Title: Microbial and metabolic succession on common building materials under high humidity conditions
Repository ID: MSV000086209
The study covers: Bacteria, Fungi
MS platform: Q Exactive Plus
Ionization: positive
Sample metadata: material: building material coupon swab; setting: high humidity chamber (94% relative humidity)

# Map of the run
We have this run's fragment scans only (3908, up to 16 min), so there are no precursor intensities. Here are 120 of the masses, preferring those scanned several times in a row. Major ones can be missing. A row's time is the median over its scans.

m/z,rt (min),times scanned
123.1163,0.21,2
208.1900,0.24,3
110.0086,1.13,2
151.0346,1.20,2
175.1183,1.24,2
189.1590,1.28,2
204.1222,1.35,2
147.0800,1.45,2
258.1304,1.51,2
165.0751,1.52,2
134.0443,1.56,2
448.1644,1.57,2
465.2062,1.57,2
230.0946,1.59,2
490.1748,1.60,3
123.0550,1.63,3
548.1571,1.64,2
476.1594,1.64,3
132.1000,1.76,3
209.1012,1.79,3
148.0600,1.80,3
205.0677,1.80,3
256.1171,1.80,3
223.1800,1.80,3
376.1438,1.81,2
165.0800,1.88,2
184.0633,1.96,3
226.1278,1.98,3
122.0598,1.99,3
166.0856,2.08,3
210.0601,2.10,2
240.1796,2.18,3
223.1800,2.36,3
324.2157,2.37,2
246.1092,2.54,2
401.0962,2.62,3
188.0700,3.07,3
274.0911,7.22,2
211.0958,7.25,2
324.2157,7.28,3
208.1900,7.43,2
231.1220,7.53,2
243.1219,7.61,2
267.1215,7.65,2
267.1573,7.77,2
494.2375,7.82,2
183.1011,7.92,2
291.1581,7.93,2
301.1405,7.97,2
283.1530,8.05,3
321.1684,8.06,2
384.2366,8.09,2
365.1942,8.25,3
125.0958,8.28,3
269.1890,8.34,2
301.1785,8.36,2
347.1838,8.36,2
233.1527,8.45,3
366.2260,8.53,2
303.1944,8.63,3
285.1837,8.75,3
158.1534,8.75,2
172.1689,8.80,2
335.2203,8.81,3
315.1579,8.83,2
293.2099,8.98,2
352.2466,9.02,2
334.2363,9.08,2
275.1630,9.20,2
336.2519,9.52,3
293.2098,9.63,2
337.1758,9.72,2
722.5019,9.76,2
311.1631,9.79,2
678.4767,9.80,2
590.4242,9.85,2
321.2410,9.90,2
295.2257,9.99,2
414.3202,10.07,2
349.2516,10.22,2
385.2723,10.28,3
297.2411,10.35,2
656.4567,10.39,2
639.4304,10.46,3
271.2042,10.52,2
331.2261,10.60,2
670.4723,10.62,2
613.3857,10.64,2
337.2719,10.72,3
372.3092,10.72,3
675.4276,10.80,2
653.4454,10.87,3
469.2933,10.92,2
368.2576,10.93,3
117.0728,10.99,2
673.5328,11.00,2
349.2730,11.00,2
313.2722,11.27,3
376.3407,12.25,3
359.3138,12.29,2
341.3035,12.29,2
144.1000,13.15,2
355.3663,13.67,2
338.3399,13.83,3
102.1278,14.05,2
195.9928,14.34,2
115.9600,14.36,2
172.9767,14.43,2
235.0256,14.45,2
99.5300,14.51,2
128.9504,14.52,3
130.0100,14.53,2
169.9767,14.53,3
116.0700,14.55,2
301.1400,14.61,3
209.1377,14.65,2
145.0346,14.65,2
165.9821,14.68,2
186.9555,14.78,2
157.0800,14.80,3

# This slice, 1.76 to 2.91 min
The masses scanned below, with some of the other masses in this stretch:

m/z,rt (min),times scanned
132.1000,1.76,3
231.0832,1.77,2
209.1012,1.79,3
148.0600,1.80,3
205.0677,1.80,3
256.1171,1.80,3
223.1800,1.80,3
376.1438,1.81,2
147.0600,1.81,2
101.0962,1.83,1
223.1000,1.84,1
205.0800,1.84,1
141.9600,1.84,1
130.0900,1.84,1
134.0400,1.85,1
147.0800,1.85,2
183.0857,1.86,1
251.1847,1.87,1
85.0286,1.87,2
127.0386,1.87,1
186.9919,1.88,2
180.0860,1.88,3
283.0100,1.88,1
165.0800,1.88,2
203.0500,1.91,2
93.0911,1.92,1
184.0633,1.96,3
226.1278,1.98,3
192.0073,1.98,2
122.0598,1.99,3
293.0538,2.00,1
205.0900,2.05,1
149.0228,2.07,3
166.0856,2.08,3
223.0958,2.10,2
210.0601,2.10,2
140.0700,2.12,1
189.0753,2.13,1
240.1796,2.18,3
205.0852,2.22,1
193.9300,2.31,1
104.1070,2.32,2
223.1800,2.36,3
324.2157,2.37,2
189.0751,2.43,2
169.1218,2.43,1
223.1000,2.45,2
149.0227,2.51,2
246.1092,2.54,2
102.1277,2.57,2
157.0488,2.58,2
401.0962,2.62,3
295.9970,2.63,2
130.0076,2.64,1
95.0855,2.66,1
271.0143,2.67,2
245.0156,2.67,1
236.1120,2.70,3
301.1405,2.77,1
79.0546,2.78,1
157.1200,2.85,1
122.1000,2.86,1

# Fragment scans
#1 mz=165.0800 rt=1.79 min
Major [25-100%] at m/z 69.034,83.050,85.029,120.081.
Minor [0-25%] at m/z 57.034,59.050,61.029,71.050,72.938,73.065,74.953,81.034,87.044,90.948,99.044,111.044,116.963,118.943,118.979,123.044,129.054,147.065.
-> By mass alone: 123.044 C7H7O2+, 120.081 C8H10N+, 111.044 C6H7O2+, 99.044 C5H7O2+, 73.065 C4H9O+, 71.050 C4H7O+, 59.050 C3H7O+, 57.034 C3H5O+. Often a marker: 120.081 (phenylalanine immonium); isomers are possible.

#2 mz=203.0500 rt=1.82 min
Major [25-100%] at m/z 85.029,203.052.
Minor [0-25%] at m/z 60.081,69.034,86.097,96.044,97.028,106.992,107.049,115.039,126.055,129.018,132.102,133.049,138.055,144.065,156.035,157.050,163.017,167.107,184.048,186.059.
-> By mass alone: 126.055 C6H8NO2+, 115.039 C5H7O3+, 107.049 C7H7O+, 97.028 C5H5O2+, 96.044 C5H6NO+, 85.029 C4H5O2+, 69.034 C4H5O+, 60.081 C3H10N+. Often a marker: 85.029 (the acylcarnitine marker); isomers are possible.

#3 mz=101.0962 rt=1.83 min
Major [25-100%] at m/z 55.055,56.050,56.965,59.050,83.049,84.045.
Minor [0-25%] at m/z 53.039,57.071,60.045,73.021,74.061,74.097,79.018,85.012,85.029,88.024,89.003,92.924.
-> Ion formula probably C6H13O+. A better scan would help confirm this.

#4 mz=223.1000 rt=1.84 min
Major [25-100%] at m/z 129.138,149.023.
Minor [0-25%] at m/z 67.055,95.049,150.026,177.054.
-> By mass alone: 67.055 C5H7+.

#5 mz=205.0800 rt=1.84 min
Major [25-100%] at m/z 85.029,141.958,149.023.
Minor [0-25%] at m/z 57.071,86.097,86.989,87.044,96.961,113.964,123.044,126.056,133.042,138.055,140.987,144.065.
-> By mass alone: 144.065 C6H10NO3+.

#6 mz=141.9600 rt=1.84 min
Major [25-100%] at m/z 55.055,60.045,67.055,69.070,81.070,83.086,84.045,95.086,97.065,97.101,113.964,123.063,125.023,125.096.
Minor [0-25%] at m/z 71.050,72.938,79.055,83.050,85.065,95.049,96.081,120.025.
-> Not annotated.

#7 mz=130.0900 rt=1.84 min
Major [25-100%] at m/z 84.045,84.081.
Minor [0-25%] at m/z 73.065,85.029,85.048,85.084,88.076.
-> No annotation.

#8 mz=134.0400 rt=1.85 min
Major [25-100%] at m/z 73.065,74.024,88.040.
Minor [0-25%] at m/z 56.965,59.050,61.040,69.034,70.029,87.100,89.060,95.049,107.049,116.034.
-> By mass alone: 89.060 C4H9O2+, 73.065 C4H9O+, 70.029 C3H4NO+, 59.050 C3H7O+. Often a marker: 89.060 (polyethylene glycol unit); isomers are possible.

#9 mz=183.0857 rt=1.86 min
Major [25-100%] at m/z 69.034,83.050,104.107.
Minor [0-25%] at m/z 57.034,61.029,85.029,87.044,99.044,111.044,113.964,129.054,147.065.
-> Likely Mannitol, OCC(O)C(O)C(O)C(O)CO or a close isomer (C6H14O6, [M+H]+). Confidence 0.88.
Peak formulas, by exact mass:
- 57.034 C3H5O+
- 61.029 C2H5O2+ loss of C4H10O4
- 69.034 C4H5O+
- 83.050 C5H7O+
- 85.029 C4H5O2+
- 87.044 C4H7O2+
- 99.044 C5H7O2+
- 111.044 C6H7O2+
- 129.054 C6H9O3+ loss of 3 H2O
- 147.065 C6H11O4+ loss of 2 H2O

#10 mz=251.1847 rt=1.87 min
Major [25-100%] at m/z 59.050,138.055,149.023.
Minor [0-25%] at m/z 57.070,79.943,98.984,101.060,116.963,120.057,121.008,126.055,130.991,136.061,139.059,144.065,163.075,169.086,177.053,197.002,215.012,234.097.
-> Ion formula probably C12H27O5+. This spectrum alone may not be enough to confirm it. Some main peaks are unassigned, so the spectrum may be mixed.

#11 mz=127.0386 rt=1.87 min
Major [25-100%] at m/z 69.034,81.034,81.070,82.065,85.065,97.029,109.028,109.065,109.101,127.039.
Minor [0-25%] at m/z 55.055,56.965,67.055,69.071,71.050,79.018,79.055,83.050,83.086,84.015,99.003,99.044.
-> Composition C6H7O3+; not identified further. Possibly formed in the source.

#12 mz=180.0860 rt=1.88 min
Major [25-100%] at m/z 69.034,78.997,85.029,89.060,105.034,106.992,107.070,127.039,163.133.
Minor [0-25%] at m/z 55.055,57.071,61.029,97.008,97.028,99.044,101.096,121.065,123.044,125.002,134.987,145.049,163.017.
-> Ion C6H14NO5+, likely [M+NH4]+ of C6H10O5; structure open. Confidence 0.81.
Structure candidates for C6H10O5 [M+NH4]+, most likely first:
- 1,6-anhydro-b-glucose, OC1C2COC(O2)C(O)C1O 0.39
- 3,6-anhydro-galactose, OC1OC2COC(C1O)C2O 0.09
- conduritol b epoxide, OC1C(O)C(O)C2OC2C1O 0.04
- 1,5-Anhydro-fructose, O=C1COC(CO)C(O)C1O 0.03
- other 0.45
Peak formulas, by exact mass:
- 55.055 C4H7+ loss of C2H7NO5
- 57.071 C4H9+ loss of C2H5NO5
- 61.029 C2H5O2+ loss of C4H9NO3
- 69.034 C4H5O+
- 85.029 C4H5O2+
- 89.060 C4H9O2+ loss of C2H5NO3
- 97.028 C5H5O2+
- 99.044 C5H7O2+
- 107.070 C4H11O3+ loss of C2H3NO2
- 127.039 C6H7O3+ loss of 2 H2O + NH3
- 145.049 C6H9O4+ loss of H2O + NH3

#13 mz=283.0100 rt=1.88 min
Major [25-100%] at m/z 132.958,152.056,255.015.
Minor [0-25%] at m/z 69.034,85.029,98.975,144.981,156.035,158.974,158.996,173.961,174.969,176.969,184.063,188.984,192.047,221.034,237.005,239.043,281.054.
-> Reads as inorganic or metal-containing ion. A better scan would help confirm this. Confidence 0.78.

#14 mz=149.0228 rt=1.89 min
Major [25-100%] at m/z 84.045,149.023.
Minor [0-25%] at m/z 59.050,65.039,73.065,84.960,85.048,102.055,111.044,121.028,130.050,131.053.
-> Ion formula probably C8H5O3+.

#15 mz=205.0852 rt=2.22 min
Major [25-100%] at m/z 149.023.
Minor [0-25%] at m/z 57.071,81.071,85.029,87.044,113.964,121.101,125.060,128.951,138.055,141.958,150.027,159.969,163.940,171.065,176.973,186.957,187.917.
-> Composition C12H13O3+; not identified further. Confidence 0.98.
Structure candidates for C12H14O4 [M+H-H2O]+, most likely first:
- Diethyl phthalate, CCOC(=O)c1ccccc1C(=O)OCC 0.10
- Monobutyl phthalate, CCCCOC(=O)c1ccccc1C(=O)O 0.10
- other 0.80
Peak formulas, by exact mass:
- 57.071 C4H9+ loss of C8H4O3
- 81.071 C6H9+ loss of C6H4O3
- 85.029 C4H5O2+ loss of C8H8O
- 87.044 C4H7O2+ loss of C8H6O
- 125.060 C7H9O2+ loss of C5H4O
- 149.023 C8H5O3+ loss of C4H8

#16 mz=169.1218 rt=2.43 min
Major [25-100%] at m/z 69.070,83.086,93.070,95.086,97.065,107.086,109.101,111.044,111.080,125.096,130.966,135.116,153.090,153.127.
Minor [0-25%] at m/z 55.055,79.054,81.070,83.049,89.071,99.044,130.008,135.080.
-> Ion C10H17O2+, likely [M+H]+ of C10H16O2; structure open. Confidence 0.75.
Peak formulas, by exact mass:
- 55.055 C4H7+ loss of C6H10O2
- 69.070 C5H9+ loss of C5H8O2
- 79.054 C6H7+ loss of C4H10O2
- 81.070 C6H9+ loss of C4H8O2
- 83.049 C5H7O+ loss of C5H10O
- 83.086 C6H11+ loss of C4H6O2
- 93.070 C7H9+ loss of C3H8O2
- 95.086 C7H11+ loss of C3H6O2
- 97.065 C6H9O+ loss of C4H8O
- 99.044 C5H7O2+ loss of C5H10
- 107.086 C8H11+ loss of C2H6O2
- 109.101 C8H13+ loss of C2H4O2
- 111.044 C6H7O2+ loss of C4H10
- 111.080 C7H11O+ loss of C3H6O
- 125.096 C8H13O+ loss of C2H4O
- 135.080 C9H11O+
- 153.090 C9H13O2+ loss of CH4

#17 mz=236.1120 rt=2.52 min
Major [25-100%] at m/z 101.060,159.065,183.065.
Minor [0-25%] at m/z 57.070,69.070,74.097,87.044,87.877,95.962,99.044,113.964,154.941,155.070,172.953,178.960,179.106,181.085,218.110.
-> Composition C9H18NO6+; not identified further. Confidence 0.97.
Structure candidates for C9H14O6 [M+NH4]+, most likely first:
- triacetin, CC(=O)OCC(COC(C)=O)OC(C)=O 0.39
- 3,3-diacetyloxypropyl acetate, CC(=O)OCCC(OC(C)=O)OC(C)=O 0.03
- other 0.58
Peak formulas, by exact mass:
- 57.070 C4H9+ loss of C5H9NO6
- 69.070 C5H9+ loss of C4H9NO6
- 87.044 C4H7O2+ loss of C5H11NO4
- 99.044 C5H7O2+ loss of C4H11NO4
- 101.060 C5H9O2+ loss of C4H9NO4
- 155.070 C8H11O3+
- 159.065 C7H11O4+ loss of C2H7NO2
- 183.065 C9H11O4+ loss of 2 H2O + NH3

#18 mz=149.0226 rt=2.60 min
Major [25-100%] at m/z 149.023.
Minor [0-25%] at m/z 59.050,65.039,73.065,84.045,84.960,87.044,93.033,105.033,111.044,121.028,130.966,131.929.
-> Composition C8H5O3+; not identified further. Confidence 1.00.
Peak formulas, by exact mass:
- 65.039 C5H5+ loss of C3O3
- 93.033 C6H5O+ loss of C2O2
- 105.033 C7H5O+ loss of CO2
- 121.028 C7H5O2+ loss of CO
- 149.023 C8H5O3+ precursor

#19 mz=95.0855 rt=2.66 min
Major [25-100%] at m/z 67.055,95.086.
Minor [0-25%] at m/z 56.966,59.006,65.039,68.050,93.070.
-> Composition C7H11+; not identified further. Possibly formed in the source. Confidence 0.90.
Peak formulas, by exact mass:
- 65.039 C5H5+ loss of C2H6
- 67.055 C5H7+ loss of C2H4
- 95.086 C7H11+ precursor

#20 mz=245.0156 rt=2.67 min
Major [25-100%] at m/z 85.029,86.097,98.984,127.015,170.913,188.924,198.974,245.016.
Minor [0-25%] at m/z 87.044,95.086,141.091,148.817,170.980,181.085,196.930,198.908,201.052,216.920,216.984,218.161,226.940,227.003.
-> Neutral losses: C2H6O to 198.974.

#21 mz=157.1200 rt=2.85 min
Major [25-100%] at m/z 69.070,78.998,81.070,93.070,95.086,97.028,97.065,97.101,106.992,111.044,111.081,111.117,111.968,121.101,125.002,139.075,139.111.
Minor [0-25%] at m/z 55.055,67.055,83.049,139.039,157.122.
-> Composition C9H17O2+; not identified further. Confidence 0.92.
Peak formulas, by exact mass:
- 55.055 C4H7+ loss of C5H10O2
- 67.055 C5H7+ loss of C4H10O2
- 69.070 C5H9+ loss of C4H8O2
- 81.070 C6H9+ loss of C3H8O2
- 83.049 C5H7O+ loss of C4H10O
- 93.070 C7H9+
- 95.086 C7H11+ loss of C2H6O2
- 97.065 C6H9O+ loss of C3H8O
- 97.101 C7H13+ loss of C2H4O2
- 111.081 C7H11O+ loss of C2H6O
- 111.117 C8H15+ loss of CH2O2
- 121.101 C9H13+ loss of 2 H2O
- 139.111 C9H15O+ loss of H2O
- 157.122 C9H17O2+ precursor

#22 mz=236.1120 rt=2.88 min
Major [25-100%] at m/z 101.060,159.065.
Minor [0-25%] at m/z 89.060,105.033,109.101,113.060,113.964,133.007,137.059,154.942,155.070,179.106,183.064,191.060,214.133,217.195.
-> Composition C9H18NO6+; not identified further. Confidence 0.96.
Structure candidates for C9H14O6 [M+NH4]+, most likely first:
- triacetin, CC(=O)OCC(COC(C)=O)OC(C)=O 0.29
- other 0.71
Peak formulas, by exact mass:
- 89.060 C4H9O2+ loss of C5H9NO4
- 101.060 C5H9O2+ loss of C4H9NO4
- 105.033 C7H5O+
- 109.101 C8H13+ loss of CH5NO6
- 113.060 C6H9O2+ loss of C3H9NO4
- 137.059 C8H9O2+
- 155.070 C8H11O3+
- 159.065 C7H11O4+ loss of C2H7NO2
- 183.064 C9H11O4+ loss of 2 H2O + NH3

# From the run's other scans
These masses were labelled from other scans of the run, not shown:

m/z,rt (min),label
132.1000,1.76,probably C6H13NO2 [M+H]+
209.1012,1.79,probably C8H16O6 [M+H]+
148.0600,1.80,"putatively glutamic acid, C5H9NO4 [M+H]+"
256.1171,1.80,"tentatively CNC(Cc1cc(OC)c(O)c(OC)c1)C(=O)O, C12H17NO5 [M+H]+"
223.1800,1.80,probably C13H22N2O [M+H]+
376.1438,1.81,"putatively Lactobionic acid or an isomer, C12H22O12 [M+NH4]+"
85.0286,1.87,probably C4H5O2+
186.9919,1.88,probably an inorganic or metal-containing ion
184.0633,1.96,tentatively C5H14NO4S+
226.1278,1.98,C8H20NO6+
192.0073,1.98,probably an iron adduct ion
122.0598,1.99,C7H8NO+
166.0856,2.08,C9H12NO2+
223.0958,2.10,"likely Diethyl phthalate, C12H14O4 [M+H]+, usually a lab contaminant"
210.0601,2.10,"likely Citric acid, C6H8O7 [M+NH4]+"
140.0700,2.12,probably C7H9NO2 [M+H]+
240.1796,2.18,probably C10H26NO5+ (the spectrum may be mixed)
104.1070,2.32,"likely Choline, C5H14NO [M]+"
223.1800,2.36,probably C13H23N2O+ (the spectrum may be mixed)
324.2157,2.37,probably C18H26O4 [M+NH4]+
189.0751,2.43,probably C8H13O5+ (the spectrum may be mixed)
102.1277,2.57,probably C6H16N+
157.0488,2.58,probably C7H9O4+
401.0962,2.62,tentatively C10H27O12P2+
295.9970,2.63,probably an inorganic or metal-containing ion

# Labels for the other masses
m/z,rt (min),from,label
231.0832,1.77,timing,probably [M+Na]+ of the molecule that gives 209.1012 (C8H16O6)
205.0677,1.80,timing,probably [M+Na]+ of the molecule that gives 183.0857 (likely Mannitol or an isomer)
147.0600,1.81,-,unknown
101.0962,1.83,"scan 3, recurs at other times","tentatively C6H13O+ (perhaps background, or a peak's tail)"
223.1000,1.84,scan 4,unknown
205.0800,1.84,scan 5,unknown
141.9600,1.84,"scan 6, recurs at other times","unknown (perhaps background, or a peak's tail)"
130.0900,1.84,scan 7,unknown
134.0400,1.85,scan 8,unknown
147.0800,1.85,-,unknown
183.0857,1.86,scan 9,"likely Mannitol or an isomer, C6H14O6 [M+H]+"
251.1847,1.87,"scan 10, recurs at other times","tentatively C12H27O5+ (the spectrum may be mixed) (perhaps background, or a peak's tail)"
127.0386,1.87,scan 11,probably C6H7O3+
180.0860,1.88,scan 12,probably C6H10O5 [M+NH4]+
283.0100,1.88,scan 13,probably an inorganic or metal-containing ion
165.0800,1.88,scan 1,unknown
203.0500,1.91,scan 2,unknown
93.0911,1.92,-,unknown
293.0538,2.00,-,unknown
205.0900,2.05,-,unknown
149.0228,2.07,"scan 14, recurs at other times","tentatively C8H5O3+ (perhaps background, or a peak's tail)"
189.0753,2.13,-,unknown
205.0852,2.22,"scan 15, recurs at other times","C12H13O3+ (perhaps background, or a peak's tail)"
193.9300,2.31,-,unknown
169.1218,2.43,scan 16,probably C10H16O2 [M+H]+
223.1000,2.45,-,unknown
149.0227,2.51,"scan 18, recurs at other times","C8H5O3+ (perhaps background, or a peak's tail)"
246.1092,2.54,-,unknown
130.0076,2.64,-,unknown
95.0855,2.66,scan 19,C7H11+
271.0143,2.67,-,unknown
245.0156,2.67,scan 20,unknown
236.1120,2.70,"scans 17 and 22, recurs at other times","C9H18NO6+ (perhaps background, or a peak's tail)"
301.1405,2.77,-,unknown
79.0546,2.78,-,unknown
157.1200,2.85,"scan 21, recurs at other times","C9H17O2+ (perhaps background, or a peak's tail)"
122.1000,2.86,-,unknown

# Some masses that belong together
- At 1.79 min, 2 masses probably come from one molecule, C8H16O6: 209.1012 [M+H]+ and 231.0832 [M+Na]+.
- At 1.86 min, 2 masses probably come from one molecule, likely Mannitol or an isomer (C6H14O6): 183.0857 [M+H]+ and 205.0677 [M+Na]+.